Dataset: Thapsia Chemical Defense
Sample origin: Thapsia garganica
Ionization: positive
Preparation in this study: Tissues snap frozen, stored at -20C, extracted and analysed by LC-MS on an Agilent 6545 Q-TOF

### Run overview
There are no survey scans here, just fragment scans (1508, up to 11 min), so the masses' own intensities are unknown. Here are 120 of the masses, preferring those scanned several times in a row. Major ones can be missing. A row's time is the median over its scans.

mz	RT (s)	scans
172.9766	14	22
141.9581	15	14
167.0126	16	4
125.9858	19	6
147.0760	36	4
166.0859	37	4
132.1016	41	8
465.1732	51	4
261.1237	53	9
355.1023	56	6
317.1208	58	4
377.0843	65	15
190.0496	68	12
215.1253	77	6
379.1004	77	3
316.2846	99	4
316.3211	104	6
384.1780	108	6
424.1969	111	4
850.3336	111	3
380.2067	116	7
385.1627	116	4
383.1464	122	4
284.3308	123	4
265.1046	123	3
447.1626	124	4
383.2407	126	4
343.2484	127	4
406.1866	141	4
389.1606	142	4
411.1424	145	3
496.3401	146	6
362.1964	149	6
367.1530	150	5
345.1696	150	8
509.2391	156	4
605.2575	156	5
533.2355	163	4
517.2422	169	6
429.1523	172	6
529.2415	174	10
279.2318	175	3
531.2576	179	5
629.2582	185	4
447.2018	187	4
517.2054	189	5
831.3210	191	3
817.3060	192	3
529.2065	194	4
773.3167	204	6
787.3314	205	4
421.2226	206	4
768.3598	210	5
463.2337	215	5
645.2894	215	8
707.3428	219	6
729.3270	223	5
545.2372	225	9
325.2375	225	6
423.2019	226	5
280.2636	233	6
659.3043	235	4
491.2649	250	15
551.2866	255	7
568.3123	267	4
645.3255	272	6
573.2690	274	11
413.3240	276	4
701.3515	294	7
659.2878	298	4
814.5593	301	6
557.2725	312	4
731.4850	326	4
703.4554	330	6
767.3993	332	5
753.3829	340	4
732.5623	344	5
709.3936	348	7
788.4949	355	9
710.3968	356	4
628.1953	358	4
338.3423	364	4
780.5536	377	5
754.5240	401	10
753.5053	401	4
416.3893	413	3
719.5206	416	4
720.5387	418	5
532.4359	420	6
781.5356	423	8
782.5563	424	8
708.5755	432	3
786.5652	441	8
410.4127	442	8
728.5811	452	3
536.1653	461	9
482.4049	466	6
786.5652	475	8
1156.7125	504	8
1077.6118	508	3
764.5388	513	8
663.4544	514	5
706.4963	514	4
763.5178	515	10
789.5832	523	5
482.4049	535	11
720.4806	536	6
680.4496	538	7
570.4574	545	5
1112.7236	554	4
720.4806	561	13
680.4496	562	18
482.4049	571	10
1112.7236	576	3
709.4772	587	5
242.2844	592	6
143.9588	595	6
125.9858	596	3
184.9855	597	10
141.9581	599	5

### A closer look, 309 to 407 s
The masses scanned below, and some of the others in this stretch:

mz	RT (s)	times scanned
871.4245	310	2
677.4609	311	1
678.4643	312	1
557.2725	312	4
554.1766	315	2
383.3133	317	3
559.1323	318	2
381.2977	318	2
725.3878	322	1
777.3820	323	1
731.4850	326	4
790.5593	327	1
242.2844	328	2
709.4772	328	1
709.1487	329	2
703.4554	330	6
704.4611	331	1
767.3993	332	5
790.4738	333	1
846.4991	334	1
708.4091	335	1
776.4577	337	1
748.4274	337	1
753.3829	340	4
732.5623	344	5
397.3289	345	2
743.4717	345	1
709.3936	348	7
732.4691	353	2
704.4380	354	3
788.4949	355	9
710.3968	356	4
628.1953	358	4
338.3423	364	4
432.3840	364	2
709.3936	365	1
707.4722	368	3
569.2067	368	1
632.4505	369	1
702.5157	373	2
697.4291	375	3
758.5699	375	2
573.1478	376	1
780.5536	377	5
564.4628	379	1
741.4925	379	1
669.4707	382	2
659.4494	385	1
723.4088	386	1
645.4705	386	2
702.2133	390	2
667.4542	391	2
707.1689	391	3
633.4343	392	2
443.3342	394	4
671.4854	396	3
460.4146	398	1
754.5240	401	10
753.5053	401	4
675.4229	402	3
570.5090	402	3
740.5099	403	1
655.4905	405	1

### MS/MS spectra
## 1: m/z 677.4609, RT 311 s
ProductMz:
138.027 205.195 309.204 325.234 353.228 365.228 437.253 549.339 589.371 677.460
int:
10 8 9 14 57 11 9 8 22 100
Ranked ion formulas (unconfirmed): C37H66NaO9+, score 0.09.

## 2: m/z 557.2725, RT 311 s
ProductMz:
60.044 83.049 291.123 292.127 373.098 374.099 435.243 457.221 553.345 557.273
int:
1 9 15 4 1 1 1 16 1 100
Ion C29H42NaO9+, likely [M+Na]+ of C29H42O9; structure open. Confidence 0.92.
Peaks:
- 83.049 C5H7O+
- 291.123 C16H19O5+
- 557.273 C29H42NaO9+ precursor

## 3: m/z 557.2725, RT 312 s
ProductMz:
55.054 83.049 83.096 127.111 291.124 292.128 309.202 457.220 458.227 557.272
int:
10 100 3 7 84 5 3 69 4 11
Ion C29H42NaO9+, likely [M+Na]+ of C29H42O9; structure open. Confidence 0.93.
Peaks:
- 55.054 C4H7+
- 83.049 C5H7O+
- 127.111 C8H15O+
- 291.124 C16H19O5+
- 557.272 C29H42NaO9+ precursor

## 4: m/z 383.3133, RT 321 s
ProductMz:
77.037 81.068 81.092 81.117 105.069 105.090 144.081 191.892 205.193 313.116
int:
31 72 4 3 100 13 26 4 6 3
Low-mass fragments fit 144.081 C10H10N+, 105.090 C5H13O2+, 105.069 C8H9+.

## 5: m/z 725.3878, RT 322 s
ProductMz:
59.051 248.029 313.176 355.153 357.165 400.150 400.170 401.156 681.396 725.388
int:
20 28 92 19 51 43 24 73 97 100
Neutral losses: CO2 to 681.396.

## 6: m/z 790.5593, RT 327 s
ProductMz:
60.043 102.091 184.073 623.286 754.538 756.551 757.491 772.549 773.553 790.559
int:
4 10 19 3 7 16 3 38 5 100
Ion formula probably C42H81NO10P+. Confidence 0.69.
Peaks:
- 102.091 C5H12NO+
- 184.073 C5H15NO4P+
- 754.538 C42H77NO8P+ (loss of 2 H2O)
- 772.549 C42H79NO9P+ (loss of H2O)
- 790.559 C42H81NO10P+ precursor

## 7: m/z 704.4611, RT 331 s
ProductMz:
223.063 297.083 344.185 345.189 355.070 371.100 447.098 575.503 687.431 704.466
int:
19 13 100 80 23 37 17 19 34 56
Neutral losses: NH3 to 687.431.

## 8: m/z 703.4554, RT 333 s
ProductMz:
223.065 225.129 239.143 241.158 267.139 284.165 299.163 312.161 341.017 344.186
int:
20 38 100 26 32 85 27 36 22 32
No confident match or formula.

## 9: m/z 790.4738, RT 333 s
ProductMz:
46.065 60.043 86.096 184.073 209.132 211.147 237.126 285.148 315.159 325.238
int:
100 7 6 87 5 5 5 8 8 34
Low-mass fragments fit 86.096 C5H12N+, 60.043 C2H6NO+, 46.065 C2H8N+.

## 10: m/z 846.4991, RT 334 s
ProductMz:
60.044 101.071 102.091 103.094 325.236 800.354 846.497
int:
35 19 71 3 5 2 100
Low-mass fragments fit 101.071 C4H9N2O+, 60.044 C2H6NO+.

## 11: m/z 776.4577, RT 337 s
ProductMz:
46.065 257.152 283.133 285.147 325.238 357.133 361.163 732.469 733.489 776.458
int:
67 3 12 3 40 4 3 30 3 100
Neutral losses: CO2 to 732.469. Low-mass fragments fit 46.065 C2H8N+.

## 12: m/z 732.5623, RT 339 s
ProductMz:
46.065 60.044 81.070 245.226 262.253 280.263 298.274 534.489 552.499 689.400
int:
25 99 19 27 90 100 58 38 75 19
Ion C40H78NO10+, likely [M+H]+ of C40H77NO10; structure open. Confidence 0.97. Class: Sphingolipids.
Peaks:
- 46.065 C2H8N+
- 60.044 C2H6NO+
- 81.070 C6H9+
- 245.226 C18H29+
- 262.253 C18H32N+
- 280.263 C18H34NO+
- 298.274 C18H36NO2+
- 534.489 C34H64NO3+
- 552.499 C34H66NO4+

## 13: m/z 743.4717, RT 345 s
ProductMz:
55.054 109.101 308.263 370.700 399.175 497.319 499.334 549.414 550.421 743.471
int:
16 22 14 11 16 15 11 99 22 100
Low-mass fragments fit 109.101 C8H13+, 55.054 C4H7+.

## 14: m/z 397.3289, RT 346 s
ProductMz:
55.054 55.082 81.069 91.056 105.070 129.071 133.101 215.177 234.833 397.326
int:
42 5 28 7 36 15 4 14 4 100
Ranked ion formulas (unconfirmed): C24H45O4+, score 0.16; C22H46NaO4+, score 0.08. Low-mass fragments fit 133.101 C10H13+, 105.070 C8H9+, 81.069 C6H9+, 55.054 C4H7+.

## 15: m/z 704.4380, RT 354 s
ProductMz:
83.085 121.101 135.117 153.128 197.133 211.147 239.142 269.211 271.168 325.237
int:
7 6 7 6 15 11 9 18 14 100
Ranked ion formulas (unconfirmed): C39H62NO10+, score 0.27. Low-mass fragments fit 153.128 C10H17O+, 135.117 C10H15+, 121.101 C9H13+, 83.085 C6H11+.

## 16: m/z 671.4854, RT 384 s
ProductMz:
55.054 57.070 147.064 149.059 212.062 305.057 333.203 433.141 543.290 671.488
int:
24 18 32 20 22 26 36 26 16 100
Ion formula probably C39H68NaO7+. This scan alone may not settle the call. Confidence 0.74.
Peaks:
- 55.054 C4H7+
- 57.070 C4H9+
- 147.064 C6H11O4+
- 149.059 C9H9O2+
- 671.488 C39H68NaO7+ precursor
Ranked candidates for C39H68O7 [M+Na]+:
- 0.11 Uvaricin, CCCCCCCCCCC(OC(C)=O)C1CCC(C2CCC(C(O)CCCCCCCCCCCCC3=CC(C)OC3=O)O2)O1
- 0.89 something else

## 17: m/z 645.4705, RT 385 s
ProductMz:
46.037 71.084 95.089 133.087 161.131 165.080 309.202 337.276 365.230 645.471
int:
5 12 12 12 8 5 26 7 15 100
Ion formula probably C39H65O7+. This scan alone may not settle the call.

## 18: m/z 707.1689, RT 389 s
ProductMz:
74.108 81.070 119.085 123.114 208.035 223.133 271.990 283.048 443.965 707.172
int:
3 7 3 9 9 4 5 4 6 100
Low-mass fragments fit 119.085 C9H11+, 81.070 C6H9+.

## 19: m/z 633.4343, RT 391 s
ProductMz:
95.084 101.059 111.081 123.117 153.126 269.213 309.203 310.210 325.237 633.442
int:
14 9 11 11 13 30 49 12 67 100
Low-mass fragments fit 123.117 C9H15+, 111.081 C7H11O+.

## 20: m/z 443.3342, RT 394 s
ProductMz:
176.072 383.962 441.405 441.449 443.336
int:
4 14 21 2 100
Ion formula probably C23H48NaO6+. This scan alone may not settle the call.

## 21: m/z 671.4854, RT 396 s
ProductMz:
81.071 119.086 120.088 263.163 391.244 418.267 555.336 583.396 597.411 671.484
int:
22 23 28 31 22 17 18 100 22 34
Ion formula probably C39H68NaO7+. This scan alone may not settle the call. Confidence 0.63.
Peaks:
- 81.071 C6H9+
- 119.086 C9H11+
- 418.267 C23H39NaO5+•
- 583.396 C34H56NaO6+ (loss of C5H12O)
- 597.411 C35H58NaO6+ (loss of C4H10O)
- 671.484 C39H68NaO7+ precursor
Ranked candidates for C39H68O7 [M+Na]+:
- 0.10 Uvaricin, CCCCCCCCCCC(OC(C)=O)C1CCC(C2CCC(C(O)CCCCCCCCCCCCC3=CC(C)OC3=O)O2)O1
- 0.90 something else

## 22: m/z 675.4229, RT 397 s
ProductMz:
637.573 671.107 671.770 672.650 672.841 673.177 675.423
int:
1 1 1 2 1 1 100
Ion formula probably C40H60NaO7+. This ion alone may not settle the call.

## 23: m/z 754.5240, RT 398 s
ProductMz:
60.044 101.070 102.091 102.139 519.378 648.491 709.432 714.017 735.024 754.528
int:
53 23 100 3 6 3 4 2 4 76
Low-mass fragments fit 101.070 C4H9N2O+, 60.044 C2H6NO+.

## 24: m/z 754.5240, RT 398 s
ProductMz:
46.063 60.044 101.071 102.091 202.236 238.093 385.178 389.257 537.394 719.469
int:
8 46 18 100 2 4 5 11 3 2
Low-mass fragments fit 101.071 C4H9N2O+, 60.044 C2H6NO+.

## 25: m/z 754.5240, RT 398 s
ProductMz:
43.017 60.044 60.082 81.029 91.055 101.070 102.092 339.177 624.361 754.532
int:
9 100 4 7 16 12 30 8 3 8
Low-mass fragments fit 102.092 C5H12NO+, 101.070 C4H9N2O+, 91.055 C7H7+, 60.044 C2H6NO+, 43.017 C2H3O+.

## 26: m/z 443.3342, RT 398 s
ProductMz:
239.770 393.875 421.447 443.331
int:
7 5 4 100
Ion formula probably C23H48NaO6+. This scan alone may not settle the call.

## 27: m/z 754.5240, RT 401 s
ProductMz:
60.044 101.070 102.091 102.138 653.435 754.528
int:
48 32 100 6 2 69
Low-mass fragments fit 101.070 C4H9N2O+, 60.044 C2H6NO+.

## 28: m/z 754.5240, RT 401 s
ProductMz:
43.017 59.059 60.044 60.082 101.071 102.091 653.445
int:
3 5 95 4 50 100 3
Low-mass fragments fit 101.071 C4H9N2O+, 60.044 C2H6NO+.

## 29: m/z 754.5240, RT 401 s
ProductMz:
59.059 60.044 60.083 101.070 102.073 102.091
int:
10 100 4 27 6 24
Low-mass fragments fit 101.070 C4H9N2O+, 60.044 C2H6NO+, 59.059 C2H7N2+.

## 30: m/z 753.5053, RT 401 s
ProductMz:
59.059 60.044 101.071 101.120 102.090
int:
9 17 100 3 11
Low-mass fragments fit 101.071 C4H9N2O+, 60.044 C2H6NO+, 59.059 C2H7N2+.

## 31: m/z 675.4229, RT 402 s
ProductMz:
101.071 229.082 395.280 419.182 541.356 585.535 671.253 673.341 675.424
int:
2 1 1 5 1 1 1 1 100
Ion formula probably C40H60NaO7+. This ion alone may not settle the call. Confidence 0.75.
Peaks:
- 229.082 C12H14NaO3+
- 395.280 C23H39O5+
- 419.182 C24H28NaO5+
- 675.424 C40H60NaO7+ precursor

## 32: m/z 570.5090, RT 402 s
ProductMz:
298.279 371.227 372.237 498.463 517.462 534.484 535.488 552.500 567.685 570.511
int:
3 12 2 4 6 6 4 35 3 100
A weak lead: Cer 34:1;O4, C34H67NO5, [M+H]+. Confidence 0.58.
Peaks:
- 517.462 C34H61O3+ (loss of 2 H2O + NH3)
- 534.484 C34H64NO3+ (loss of 2 H2O)
- 552.500 C34H66NO4+ (loss of H2O)
- 570.511 C34H68NO5+ precursor

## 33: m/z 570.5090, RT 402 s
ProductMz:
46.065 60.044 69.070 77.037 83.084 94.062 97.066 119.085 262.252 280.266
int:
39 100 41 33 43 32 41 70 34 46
Ion formula probably C34H68NO5+. Confidence 0.57.
Peaks:
- 46.065 C2H8N+
- 60.044 C2H6NO+
- 69.070 C5H9+
- 77.037 C6H5+
- 83.084 C6H11+
- 119.085 C9H11+
- 262.252 C18H32N+

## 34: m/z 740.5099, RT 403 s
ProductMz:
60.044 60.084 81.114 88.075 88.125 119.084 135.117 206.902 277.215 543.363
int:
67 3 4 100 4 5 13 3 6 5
Ranked ion formulas (unconfirmed): C44H70NO8+, score 0.26. Low-mass fragments fit 135.117 C10H15+, 88.075 C4H10NO+, 60.044 C2H6NO+.

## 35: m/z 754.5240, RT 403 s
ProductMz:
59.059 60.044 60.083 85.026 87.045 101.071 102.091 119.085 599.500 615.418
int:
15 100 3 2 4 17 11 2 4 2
Low-mass fragments fit 101.071 C4H9N2O+, 60.044 C2H6NO+, 59.059 C2H7N2+.

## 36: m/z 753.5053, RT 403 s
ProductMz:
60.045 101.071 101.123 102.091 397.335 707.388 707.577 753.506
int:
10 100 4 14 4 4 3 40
Low-mass fragments fit 102.091 C5H12NO+, 101.071 C4H9N2O+, 60.045 C2H6NO+.

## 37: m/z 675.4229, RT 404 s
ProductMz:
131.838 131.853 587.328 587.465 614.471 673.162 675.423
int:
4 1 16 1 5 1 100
Ion formula probably C40H60NaO7+. This ion alone may not settle the call.

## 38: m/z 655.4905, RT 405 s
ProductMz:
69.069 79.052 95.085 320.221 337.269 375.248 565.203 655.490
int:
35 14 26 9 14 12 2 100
Low-mass fragments fit 95.085 C7H11+, 69.069 C5H9+.

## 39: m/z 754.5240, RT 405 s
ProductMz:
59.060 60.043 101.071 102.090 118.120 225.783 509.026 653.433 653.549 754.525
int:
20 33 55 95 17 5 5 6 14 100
Low-mass fragments fit 101.071 C4H9N2O+, 60.043 C2H6NO+, 59.060 C2H7N2+.

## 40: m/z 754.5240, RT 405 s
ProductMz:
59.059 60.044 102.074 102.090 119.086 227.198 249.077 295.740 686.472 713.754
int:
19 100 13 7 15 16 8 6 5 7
Low-mass fragments fit 119.086 C9H11+, 60.044 C2H6NO+, 59.059 C2H7N2+.

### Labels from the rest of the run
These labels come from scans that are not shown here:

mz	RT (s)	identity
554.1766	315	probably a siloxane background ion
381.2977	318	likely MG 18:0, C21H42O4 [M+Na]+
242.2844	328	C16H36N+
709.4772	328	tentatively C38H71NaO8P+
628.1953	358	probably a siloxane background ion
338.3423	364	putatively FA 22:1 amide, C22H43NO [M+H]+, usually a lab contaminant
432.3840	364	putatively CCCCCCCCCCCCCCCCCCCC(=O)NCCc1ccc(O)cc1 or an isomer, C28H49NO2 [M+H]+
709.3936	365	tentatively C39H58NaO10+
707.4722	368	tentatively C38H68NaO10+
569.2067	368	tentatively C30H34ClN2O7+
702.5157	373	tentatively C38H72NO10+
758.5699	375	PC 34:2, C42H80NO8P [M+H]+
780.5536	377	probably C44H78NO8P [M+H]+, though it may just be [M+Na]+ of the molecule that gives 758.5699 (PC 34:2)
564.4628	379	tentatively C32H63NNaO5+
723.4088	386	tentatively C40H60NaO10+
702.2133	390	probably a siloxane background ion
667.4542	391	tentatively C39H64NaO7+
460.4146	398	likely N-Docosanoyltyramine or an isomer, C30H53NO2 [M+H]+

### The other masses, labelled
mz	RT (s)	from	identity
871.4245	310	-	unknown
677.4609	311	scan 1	unknown
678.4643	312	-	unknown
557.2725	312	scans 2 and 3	probably C29H42O9 [M+Na]+
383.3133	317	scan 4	unknown
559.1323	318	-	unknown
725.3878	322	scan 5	unknown
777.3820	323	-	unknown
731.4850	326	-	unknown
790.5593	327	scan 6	tentatively C42H81NO10P+
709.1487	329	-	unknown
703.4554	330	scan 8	unknown
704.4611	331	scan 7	unknown
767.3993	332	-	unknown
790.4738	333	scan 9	unknown
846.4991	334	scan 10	unknown
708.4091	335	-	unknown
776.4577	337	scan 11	unknown
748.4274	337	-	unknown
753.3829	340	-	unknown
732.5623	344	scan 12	probably C40H77NO10 [M+H]+
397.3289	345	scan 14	unknown
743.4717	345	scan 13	unknown
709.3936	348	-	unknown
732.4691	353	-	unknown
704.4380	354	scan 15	unknown
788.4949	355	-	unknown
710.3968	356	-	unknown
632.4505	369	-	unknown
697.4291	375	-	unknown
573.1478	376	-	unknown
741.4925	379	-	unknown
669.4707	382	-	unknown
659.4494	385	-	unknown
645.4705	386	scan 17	tentatively C39H65O7+
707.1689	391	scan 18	unknown
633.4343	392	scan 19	unknown
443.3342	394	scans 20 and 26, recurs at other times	tentatively C23H48NaO6+ (perhaps background, or a peak's tail)
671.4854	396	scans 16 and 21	tentatively C39H68NaO7+
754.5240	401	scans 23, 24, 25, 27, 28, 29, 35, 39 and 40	unknown
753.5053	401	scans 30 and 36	unknown
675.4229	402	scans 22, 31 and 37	tentatively C40H60NaO7+
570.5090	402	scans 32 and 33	tentatively Cer 34:1;O4, C34H67NO5 [M+H]+
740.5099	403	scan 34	unknown
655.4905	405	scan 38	unknown